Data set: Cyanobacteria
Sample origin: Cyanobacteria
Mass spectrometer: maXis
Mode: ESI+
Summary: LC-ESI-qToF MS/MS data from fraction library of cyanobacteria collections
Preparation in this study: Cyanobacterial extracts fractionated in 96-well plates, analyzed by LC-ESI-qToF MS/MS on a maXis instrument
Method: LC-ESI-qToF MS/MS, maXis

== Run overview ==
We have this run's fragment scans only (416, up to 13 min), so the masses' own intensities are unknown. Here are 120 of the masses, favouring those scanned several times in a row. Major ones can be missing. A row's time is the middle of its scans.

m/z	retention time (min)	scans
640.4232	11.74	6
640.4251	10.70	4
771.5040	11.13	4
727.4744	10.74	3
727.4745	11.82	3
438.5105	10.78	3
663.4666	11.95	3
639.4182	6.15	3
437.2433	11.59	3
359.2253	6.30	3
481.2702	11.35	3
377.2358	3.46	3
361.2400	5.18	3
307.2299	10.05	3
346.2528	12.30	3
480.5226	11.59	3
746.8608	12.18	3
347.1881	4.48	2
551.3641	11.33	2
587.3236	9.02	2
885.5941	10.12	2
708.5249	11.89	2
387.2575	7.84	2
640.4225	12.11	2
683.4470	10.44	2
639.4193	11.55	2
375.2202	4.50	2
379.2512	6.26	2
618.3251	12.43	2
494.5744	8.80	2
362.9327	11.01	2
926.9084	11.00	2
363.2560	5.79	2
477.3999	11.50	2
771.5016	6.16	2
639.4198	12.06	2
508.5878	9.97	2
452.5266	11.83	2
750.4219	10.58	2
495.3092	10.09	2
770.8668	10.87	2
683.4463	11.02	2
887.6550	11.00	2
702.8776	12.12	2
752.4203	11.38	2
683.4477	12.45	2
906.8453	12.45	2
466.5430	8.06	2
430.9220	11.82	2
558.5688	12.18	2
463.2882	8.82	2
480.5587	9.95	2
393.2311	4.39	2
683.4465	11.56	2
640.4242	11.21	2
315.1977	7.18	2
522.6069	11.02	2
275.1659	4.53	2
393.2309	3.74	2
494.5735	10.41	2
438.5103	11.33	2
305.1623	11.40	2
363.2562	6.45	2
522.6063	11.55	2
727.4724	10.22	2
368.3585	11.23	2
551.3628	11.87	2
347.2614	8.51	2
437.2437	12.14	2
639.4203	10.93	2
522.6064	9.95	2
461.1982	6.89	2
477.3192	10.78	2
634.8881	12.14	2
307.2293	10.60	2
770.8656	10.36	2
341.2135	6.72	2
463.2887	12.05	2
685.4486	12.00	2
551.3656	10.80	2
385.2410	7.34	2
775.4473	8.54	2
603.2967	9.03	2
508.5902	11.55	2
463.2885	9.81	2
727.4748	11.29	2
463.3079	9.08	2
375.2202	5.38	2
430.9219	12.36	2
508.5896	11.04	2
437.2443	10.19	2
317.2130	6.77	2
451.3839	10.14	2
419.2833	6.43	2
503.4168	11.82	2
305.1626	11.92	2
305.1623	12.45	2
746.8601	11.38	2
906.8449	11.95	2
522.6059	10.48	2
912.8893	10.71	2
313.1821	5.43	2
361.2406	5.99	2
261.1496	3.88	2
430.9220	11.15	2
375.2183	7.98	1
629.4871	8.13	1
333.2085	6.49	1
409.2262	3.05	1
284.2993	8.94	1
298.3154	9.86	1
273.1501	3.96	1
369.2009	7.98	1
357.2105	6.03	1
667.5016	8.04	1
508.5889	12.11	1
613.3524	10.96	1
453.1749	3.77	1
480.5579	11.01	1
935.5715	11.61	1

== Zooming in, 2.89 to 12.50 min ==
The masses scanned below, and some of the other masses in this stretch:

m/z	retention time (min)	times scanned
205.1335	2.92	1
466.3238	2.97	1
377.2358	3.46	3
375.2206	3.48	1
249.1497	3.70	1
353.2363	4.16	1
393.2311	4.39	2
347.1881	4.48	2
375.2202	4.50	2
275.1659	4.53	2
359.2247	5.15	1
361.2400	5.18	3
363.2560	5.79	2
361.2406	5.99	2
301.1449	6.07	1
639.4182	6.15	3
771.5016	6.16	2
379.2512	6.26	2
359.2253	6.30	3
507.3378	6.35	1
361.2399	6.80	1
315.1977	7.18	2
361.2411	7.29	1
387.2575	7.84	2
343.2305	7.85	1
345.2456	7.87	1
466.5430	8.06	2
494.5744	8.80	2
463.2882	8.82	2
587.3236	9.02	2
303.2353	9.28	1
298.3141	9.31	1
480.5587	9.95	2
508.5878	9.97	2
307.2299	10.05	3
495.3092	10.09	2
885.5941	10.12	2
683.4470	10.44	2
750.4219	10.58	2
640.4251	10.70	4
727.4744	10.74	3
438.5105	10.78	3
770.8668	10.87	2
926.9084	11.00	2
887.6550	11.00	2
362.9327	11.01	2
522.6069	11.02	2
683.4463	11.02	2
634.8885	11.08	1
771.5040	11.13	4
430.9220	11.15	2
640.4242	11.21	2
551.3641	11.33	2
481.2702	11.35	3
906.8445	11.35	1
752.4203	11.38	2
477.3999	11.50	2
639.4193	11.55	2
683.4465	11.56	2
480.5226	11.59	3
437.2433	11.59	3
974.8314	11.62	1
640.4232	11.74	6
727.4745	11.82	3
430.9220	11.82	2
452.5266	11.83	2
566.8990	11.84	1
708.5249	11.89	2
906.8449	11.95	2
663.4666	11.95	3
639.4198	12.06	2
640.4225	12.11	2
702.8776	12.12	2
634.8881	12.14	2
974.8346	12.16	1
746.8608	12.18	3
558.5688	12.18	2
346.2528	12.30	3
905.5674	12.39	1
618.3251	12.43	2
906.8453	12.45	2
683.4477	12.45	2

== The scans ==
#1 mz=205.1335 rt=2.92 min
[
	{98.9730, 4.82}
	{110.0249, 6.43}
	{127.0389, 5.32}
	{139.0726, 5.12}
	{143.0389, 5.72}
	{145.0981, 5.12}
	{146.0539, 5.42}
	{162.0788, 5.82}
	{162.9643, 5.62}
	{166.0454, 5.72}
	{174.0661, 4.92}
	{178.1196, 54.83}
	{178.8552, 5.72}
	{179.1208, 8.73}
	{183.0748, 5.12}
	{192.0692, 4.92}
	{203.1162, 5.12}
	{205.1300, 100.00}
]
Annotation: Tentative composition C10H18N2NaO+. A better scan would help confirm this. (p = 0.82).
Peak assignments: m/z 178.1196 C9H17NNaO+ (HCN lost); m/z 205.1300 C10H18N2NaO+ (precursor)

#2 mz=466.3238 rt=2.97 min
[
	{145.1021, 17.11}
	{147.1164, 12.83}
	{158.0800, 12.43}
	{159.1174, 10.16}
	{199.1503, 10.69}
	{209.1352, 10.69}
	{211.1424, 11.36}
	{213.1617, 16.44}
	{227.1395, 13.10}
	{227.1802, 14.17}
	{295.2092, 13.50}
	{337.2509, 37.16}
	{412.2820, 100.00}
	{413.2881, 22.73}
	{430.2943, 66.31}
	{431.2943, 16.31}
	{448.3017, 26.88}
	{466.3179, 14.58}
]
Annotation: [M+H]+ of C26H43NO6, probably glycocholic acid, CC(CCC(=O)NCC(=O)O)C1CCC2C3C(O)CC4CC(O)CCC4(C)C3CC(O)C12C. (p = 0.75).
Ranked candidates for C26H43NO6 [M+H]+: 75% glycocholic acid, CC(CCC(=O)NCC(=O)O)C1CCC2C3C(O)CC4CC(O)CCC4(C)C3CC(O)C12C; 9% CC(CCC(=O)NCC(=O)O)C1CCC2C3(O)CCC4CC(O)CCC4(C)C3CC(O)C12C; 16% other
Peak assignments: m/z 145.1021 C11H13+; m/z 147.1164 C11H15+; m/z 158.0800 C7H12NO3+; m/z 159.1174 C12H15+; m/z 199.1503 C15H19+; m/z 213.1617 C16H21+; m/z 227.1802 C17H23+; m/z 295.2092 C14H31O6+ (C12H13N lost); m/z 337.2509 C24H33O+; m/z 412.2820 C26H38NO3+ (3 H2O lost); m/z 430.2943 C26H40NO4+ (2 H2O lost); m/z 448.3017 C26H42NO5+ (H2O lost); m/z 466.3179 C26H44NO6+ (precursor)

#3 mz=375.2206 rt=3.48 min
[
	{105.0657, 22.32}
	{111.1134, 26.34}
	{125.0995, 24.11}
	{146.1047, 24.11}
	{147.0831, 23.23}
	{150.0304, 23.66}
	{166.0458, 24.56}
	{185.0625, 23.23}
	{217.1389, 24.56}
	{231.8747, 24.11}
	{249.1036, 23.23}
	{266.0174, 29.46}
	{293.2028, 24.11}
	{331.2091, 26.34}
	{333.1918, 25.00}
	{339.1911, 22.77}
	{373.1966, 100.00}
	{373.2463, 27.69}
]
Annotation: Tentative composition C22H31O5+. A better scan would help confirm this. Much of the strong signal is not assigned to this ion.

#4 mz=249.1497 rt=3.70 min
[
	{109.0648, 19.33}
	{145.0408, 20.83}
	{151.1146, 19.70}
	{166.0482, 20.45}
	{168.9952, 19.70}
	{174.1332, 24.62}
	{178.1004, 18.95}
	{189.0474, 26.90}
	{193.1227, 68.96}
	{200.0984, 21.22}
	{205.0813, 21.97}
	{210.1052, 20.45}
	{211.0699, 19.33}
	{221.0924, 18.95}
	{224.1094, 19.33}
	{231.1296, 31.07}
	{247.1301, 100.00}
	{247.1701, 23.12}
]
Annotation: Tentative composition C15H21O3+. A better scan would help confirm this.

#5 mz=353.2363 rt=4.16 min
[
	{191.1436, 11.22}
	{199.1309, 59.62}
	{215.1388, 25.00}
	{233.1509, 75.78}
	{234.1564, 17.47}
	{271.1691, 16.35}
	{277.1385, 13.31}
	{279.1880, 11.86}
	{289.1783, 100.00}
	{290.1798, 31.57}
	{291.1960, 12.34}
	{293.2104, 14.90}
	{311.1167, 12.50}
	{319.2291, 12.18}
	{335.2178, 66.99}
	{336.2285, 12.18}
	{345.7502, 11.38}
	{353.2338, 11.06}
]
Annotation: Tentative composition C20H33O5+. A better scan would help confirm this. (p = 0.64).
Peak assignments: m/z 191.1436 C13H19O+ (C7H14O4 lost); m/z 199.1309 C11H19O3+ (C9H14O2 lost); m/z 233.1509 C15H21O2+ (C5H12O3 lost); m/z 271.1691 C18H23O2+; m/z 289.1783 C18H25O3+; m/z 291.1960 C18H27O3+ (C2H6O2 lost); m/z 293.2104 C18H29O3+ (C2H4O2 lost); m/z 335.2178 C20H31O4+ (H2O lost); m/z 353.2338 C20H33O5+ (precursor)

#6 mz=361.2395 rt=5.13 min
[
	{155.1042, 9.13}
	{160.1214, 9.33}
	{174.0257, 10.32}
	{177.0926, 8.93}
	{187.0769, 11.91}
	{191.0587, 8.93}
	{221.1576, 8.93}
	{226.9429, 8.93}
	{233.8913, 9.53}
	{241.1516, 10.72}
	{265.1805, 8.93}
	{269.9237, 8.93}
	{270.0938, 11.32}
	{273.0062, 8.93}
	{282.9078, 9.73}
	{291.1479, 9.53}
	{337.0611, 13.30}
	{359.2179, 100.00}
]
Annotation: Tentative composition C20H34NaO4+. A better scan would help confirm this.

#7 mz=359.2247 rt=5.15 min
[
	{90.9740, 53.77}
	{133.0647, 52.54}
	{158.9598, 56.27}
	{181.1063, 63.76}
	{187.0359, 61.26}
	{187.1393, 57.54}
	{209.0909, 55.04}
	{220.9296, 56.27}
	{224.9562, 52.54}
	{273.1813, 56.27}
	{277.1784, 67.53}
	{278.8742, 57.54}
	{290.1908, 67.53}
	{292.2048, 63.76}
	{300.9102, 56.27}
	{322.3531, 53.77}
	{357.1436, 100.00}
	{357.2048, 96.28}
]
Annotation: Tentative composition C22H31O4+. A better scan would help confirm this.

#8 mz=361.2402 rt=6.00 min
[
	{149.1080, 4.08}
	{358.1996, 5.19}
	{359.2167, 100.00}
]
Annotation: Tentative composition C22H33O4+. A better scan would help confirm this.

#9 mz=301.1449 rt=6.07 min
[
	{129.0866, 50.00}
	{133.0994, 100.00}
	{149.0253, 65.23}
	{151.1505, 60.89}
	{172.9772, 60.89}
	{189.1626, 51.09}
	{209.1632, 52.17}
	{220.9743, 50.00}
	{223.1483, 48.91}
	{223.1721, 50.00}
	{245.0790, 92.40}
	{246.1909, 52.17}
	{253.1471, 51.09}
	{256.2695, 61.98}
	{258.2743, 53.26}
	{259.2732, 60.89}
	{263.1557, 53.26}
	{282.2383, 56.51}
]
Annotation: Tentative composition C16H22NaO4+. This ion alone may not settle the call.

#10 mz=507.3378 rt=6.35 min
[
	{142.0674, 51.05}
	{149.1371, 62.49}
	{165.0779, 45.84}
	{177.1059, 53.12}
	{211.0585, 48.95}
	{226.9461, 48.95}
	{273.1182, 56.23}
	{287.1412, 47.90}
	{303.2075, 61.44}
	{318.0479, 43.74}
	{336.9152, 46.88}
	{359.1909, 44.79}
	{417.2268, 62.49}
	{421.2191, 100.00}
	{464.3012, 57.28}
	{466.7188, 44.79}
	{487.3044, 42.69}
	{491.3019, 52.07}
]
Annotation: Tentative composition C29H47O7+. A better scan would help confirm this.

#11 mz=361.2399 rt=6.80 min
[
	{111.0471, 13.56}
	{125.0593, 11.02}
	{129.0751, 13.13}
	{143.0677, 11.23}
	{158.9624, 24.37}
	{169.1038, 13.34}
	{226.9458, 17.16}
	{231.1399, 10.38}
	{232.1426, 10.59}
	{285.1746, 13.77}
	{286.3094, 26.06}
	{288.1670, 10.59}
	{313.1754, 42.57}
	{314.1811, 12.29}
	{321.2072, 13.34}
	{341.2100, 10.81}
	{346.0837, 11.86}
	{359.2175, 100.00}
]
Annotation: Tentative composition C22H33O4+. This ion alone may not settle the call.

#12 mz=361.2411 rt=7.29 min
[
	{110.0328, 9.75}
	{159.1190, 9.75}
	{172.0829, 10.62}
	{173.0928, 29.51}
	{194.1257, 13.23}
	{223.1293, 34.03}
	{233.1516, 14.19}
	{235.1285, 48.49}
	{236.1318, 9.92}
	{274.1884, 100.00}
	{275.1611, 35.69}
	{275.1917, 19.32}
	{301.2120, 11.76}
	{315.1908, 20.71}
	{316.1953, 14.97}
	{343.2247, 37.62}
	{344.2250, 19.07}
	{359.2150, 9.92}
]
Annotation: Tentative composition C22H33O4+. A better scan would help confirm this. Much of the strong signal is not assigned to this ion.

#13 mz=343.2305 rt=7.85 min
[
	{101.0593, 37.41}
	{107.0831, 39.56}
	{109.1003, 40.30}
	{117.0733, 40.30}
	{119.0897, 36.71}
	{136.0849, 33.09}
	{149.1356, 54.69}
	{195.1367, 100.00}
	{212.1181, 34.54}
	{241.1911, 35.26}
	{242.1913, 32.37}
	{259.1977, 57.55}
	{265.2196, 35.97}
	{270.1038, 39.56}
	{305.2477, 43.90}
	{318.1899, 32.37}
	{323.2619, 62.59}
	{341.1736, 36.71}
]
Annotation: Tentative composition C22H31O3+. A better scan would help confirm this.

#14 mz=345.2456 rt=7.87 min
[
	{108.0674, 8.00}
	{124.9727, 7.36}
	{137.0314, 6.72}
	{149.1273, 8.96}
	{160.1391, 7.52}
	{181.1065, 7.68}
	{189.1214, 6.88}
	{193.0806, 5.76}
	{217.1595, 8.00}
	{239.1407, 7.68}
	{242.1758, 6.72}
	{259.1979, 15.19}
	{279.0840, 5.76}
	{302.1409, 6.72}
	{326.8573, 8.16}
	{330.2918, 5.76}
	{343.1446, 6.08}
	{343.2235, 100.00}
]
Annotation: Tentative composition C22H33O3+. A better scan would help confirm this.

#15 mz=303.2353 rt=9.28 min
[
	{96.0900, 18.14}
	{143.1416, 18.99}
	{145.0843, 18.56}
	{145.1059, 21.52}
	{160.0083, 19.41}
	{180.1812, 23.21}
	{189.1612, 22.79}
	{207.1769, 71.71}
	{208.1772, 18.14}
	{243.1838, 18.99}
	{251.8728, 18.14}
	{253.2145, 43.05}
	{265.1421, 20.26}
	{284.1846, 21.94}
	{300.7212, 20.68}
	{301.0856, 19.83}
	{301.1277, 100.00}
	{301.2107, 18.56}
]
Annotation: Tentative composition C20H31O2+. A better scan would help confirm this.

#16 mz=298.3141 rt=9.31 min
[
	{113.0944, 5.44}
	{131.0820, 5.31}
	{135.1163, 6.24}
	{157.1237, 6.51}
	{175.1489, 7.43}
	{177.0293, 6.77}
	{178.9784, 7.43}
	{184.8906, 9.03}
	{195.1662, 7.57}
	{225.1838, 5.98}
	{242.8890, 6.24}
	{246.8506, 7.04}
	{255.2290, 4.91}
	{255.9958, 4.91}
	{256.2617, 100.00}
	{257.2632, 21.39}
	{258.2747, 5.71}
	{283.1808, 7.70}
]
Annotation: Likely formula C19H39NO ([M+H]+, ion C19H40NO+). A better scan would help confirm this. (p = 0.86).
Peak assignments: m/z 113.0944 C7H13O+ (C12H27N lost); m/z 135.1163 C10H15+; m/z 256.2617 C16H34NO+ (C3H6 lost)

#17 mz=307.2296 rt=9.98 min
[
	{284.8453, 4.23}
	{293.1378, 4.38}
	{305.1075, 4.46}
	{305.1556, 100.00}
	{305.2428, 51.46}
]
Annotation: Tentative composition C19H31O3+. A better scan would help confirm this.

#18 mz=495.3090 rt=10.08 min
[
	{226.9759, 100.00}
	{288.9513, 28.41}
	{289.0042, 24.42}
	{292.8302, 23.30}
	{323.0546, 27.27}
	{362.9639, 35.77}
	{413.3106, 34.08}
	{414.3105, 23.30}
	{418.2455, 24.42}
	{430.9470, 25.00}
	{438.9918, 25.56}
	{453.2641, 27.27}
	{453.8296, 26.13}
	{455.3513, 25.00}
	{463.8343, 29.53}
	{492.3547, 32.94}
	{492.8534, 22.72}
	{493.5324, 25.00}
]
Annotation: Tentative composition C29H44NaO5+. This ion alone may not settle the call.

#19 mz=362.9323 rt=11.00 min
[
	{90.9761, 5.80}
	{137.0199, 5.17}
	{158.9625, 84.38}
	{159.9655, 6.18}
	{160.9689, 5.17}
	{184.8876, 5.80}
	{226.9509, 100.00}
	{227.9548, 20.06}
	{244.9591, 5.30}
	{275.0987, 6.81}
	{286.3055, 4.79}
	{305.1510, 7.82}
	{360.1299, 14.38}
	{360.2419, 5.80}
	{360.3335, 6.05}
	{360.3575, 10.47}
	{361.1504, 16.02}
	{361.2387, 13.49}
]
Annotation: Likely inorganic or metal-containing ion. (p = 0.80)

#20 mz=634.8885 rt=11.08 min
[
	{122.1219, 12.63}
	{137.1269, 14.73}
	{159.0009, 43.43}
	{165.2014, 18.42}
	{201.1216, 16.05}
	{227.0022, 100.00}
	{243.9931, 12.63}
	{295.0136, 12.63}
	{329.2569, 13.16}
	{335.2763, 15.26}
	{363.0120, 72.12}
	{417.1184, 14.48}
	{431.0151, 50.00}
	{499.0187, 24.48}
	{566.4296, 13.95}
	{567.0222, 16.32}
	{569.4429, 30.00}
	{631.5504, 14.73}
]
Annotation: Likely inorganic or metal-containing ion. A better scan would help confirm this. (p = 0.59)

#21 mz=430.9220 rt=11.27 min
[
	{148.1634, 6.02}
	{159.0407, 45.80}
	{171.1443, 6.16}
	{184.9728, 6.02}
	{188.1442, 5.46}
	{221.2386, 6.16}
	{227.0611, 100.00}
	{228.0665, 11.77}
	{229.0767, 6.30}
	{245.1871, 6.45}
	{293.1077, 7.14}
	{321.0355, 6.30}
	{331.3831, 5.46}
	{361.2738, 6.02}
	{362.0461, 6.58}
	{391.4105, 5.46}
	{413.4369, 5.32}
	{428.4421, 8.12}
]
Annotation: Likely inorganic or metal-containing ion. A better scan would help confirm this. (p = 0.51)

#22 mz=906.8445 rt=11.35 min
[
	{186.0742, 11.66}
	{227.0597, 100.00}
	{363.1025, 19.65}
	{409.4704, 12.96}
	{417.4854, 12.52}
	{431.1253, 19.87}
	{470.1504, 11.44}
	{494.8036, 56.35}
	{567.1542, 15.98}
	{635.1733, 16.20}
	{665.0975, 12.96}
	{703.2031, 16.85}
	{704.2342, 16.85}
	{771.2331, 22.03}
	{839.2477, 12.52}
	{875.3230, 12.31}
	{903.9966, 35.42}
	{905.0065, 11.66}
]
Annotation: Tentative composition C57H112NO6+. A better scan would help confirm this. Much of the strong signal is not assigned to this ion.

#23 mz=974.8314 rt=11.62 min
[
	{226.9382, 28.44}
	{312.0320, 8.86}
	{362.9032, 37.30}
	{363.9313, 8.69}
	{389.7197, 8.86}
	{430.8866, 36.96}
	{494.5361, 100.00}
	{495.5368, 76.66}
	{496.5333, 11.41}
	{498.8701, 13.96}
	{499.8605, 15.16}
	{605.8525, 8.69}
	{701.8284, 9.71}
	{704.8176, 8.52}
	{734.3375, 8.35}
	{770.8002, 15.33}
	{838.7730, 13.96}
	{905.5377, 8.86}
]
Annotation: Tentative composition C58H113NNaO8+. This ion alone may not settle the call. (p = 0.51).
Peak assignments: m/z 770.8002 C51H105NNaO+

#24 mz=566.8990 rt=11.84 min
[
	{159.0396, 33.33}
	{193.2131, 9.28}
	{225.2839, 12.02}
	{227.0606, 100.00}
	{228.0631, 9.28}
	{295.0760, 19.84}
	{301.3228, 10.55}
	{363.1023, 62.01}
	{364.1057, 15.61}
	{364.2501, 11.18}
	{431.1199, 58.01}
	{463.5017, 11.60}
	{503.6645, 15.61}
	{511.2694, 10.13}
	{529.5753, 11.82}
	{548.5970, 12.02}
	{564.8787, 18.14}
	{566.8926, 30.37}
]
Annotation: Likely inorganic or metal-containing ion. A better scan would help confirm this. (p = 0.58)

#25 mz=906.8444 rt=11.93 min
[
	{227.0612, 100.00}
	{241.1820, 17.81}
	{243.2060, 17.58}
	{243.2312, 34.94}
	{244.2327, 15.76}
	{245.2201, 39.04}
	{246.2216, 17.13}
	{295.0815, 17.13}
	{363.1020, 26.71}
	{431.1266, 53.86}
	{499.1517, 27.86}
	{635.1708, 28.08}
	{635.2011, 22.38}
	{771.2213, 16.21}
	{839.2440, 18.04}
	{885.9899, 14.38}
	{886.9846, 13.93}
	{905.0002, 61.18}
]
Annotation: Tentative composition C57H112NO6+. A better scan would help confirm this. Much of the strong signal is not assigned to this ion.

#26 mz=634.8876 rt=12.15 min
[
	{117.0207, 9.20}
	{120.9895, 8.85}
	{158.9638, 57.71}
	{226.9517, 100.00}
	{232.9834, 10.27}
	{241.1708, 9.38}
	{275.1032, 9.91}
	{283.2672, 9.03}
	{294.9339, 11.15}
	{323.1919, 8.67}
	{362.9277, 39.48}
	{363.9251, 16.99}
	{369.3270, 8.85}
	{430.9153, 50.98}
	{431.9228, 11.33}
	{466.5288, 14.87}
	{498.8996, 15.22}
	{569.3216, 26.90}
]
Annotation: Likely inorganic or metal-containing ion. A better scan would help confirm this. (p = 0.71)

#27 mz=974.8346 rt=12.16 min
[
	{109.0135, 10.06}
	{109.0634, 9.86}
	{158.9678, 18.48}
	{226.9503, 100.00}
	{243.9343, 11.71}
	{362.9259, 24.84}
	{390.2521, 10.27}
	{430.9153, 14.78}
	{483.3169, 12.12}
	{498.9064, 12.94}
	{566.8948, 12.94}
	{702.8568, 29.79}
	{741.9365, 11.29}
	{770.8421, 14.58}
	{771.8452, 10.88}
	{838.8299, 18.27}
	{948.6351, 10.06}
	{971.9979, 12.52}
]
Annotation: Tentative composition C58H113NNaO8+. This ion alone may not settle the call. Much of the strong signal is not assigned to this ion.

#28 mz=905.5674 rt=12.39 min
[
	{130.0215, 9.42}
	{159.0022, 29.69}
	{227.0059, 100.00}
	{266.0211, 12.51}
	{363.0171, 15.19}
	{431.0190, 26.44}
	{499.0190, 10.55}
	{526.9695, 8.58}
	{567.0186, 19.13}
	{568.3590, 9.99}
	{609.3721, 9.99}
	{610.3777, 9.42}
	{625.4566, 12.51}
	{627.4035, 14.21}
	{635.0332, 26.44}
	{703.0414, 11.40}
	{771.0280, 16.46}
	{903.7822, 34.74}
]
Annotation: Tentative composition C55H75N4O7+. The selected precursor is its M+2 isotope peak. (p = 0.62)

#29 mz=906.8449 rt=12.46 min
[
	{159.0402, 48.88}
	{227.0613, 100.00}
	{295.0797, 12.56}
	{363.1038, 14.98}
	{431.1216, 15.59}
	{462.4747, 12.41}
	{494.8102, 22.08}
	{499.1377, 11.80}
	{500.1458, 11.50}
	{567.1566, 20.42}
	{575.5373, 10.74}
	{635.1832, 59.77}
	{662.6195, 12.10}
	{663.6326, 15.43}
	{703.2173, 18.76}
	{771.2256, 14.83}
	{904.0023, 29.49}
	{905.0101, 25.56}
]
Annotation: Tentative composition C57H112NO6+. A better scan would help confirm this. Much of the strong signal is not assigned to this ion.

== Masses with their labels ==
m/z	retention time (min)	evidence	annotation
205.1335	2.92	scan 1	tentatively C10H18N2NaO+
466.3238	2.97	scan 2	likely glycocholic acid, C26H43NO6 [M+H]+
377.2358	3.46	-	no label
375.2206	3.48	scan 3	tentatively C22H31O5+ (the spectrum may be mixed)
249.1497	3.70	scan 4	tentatively C15H21O3+
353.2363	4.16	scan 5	tentatively C20H33O5+
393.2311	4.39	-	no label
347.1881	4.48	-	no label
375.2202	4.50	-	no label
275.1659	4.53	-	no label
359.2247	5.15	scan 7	tentatively C22H31O4+
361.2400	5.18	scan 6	tentatively C20H34NaO4+
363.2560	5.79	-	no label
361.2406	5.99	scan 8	tentatively C22H33O4+
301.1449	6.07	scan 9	tentatively C16H22NaO4+
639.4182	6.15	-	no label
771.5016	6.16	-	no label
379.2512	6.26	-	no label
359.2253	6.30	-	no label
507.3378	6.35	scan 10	tentatively C29H47O7+
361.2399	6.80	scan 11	tentatively C22H33O4+
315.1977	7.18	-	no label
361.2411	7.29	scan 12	tentatively C22H33O4+ (the spectrum may be mixed)
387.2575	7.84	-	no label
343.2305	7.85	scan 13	tentatively C22H31O3+
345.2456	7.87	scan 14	tentatively C22H33O3+
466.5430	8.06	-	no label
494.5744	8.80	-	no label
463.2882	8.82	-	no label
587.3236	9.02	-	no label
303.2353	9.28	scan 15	tentatively C20H31O2+
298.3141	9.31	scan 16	probably C19H39NO [M+H]+
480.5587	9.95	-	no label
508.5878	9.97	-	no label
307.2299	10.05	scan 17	tentatively C19H31O3+
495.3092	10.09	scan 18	tentatively C29H44NaO5+
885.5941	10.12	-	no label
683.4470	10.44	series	probably an ethoxylated polymer, in a series with steps of C2H4O
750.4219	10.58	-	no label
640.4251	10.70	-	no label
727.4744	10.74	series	probably an ethoxylated polymer, in a series with steps of C2H4O
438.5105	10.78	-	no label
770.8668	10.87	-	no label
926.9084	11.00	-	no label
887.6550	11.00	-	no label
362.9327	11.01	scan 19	probably an inorganic or metal-containing ion
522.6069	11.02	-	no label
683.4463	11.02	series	probably an ethoxylated polymer, in a series with steps of C2H4O
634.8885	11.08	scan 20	probably an inorganic or metal-containing ion
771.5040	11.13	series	probably an ethoxylated polymer, in a series with steps of C2H4O
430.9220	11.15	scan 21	probably an inorganic or metal-containing ion
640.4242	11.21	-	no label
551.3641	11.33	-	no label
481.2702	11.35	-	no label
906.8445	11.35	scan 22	tentatively C57H112NO6+ (the spectrum may be mixed)
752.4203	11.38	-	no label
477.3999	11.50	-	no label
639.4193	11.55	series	probably an ethoxylated polymer, in a series with steps of C2H4O
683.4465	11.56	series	probably an ethoxylated polymer, in a series with steps of C2H4O
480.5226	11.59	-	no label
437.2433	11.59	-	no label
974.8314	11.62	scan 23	tentatively C58H113NNaO8+
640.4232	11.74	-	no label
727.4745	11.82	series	probably an ethoxylated polymer, in a series with steps of C2H4O
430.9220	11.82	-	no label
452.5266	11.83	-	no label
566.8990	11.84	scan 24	probably an inorganic or metal-containing ion
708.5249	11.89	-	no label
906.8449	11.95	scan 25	tentatively C57H112NO6+ (the spectrum may be mixed)
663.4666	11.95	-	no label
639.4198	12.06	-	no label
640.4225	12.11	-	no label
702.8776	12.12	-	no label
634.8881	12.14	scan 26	probably an inorganic or metal-containing ion
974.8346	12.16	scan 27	tentatively C58H113NNaO8+ (the spectrum may be mixed)
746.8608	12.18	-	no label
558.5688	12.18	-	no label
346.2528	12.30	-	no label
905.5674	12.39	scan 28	perhaps an isotope peak of C55H75N4O7+
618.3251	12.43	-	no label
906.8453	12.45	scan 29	tentatively C57H112NO6+ (the spectrum may be mixed)
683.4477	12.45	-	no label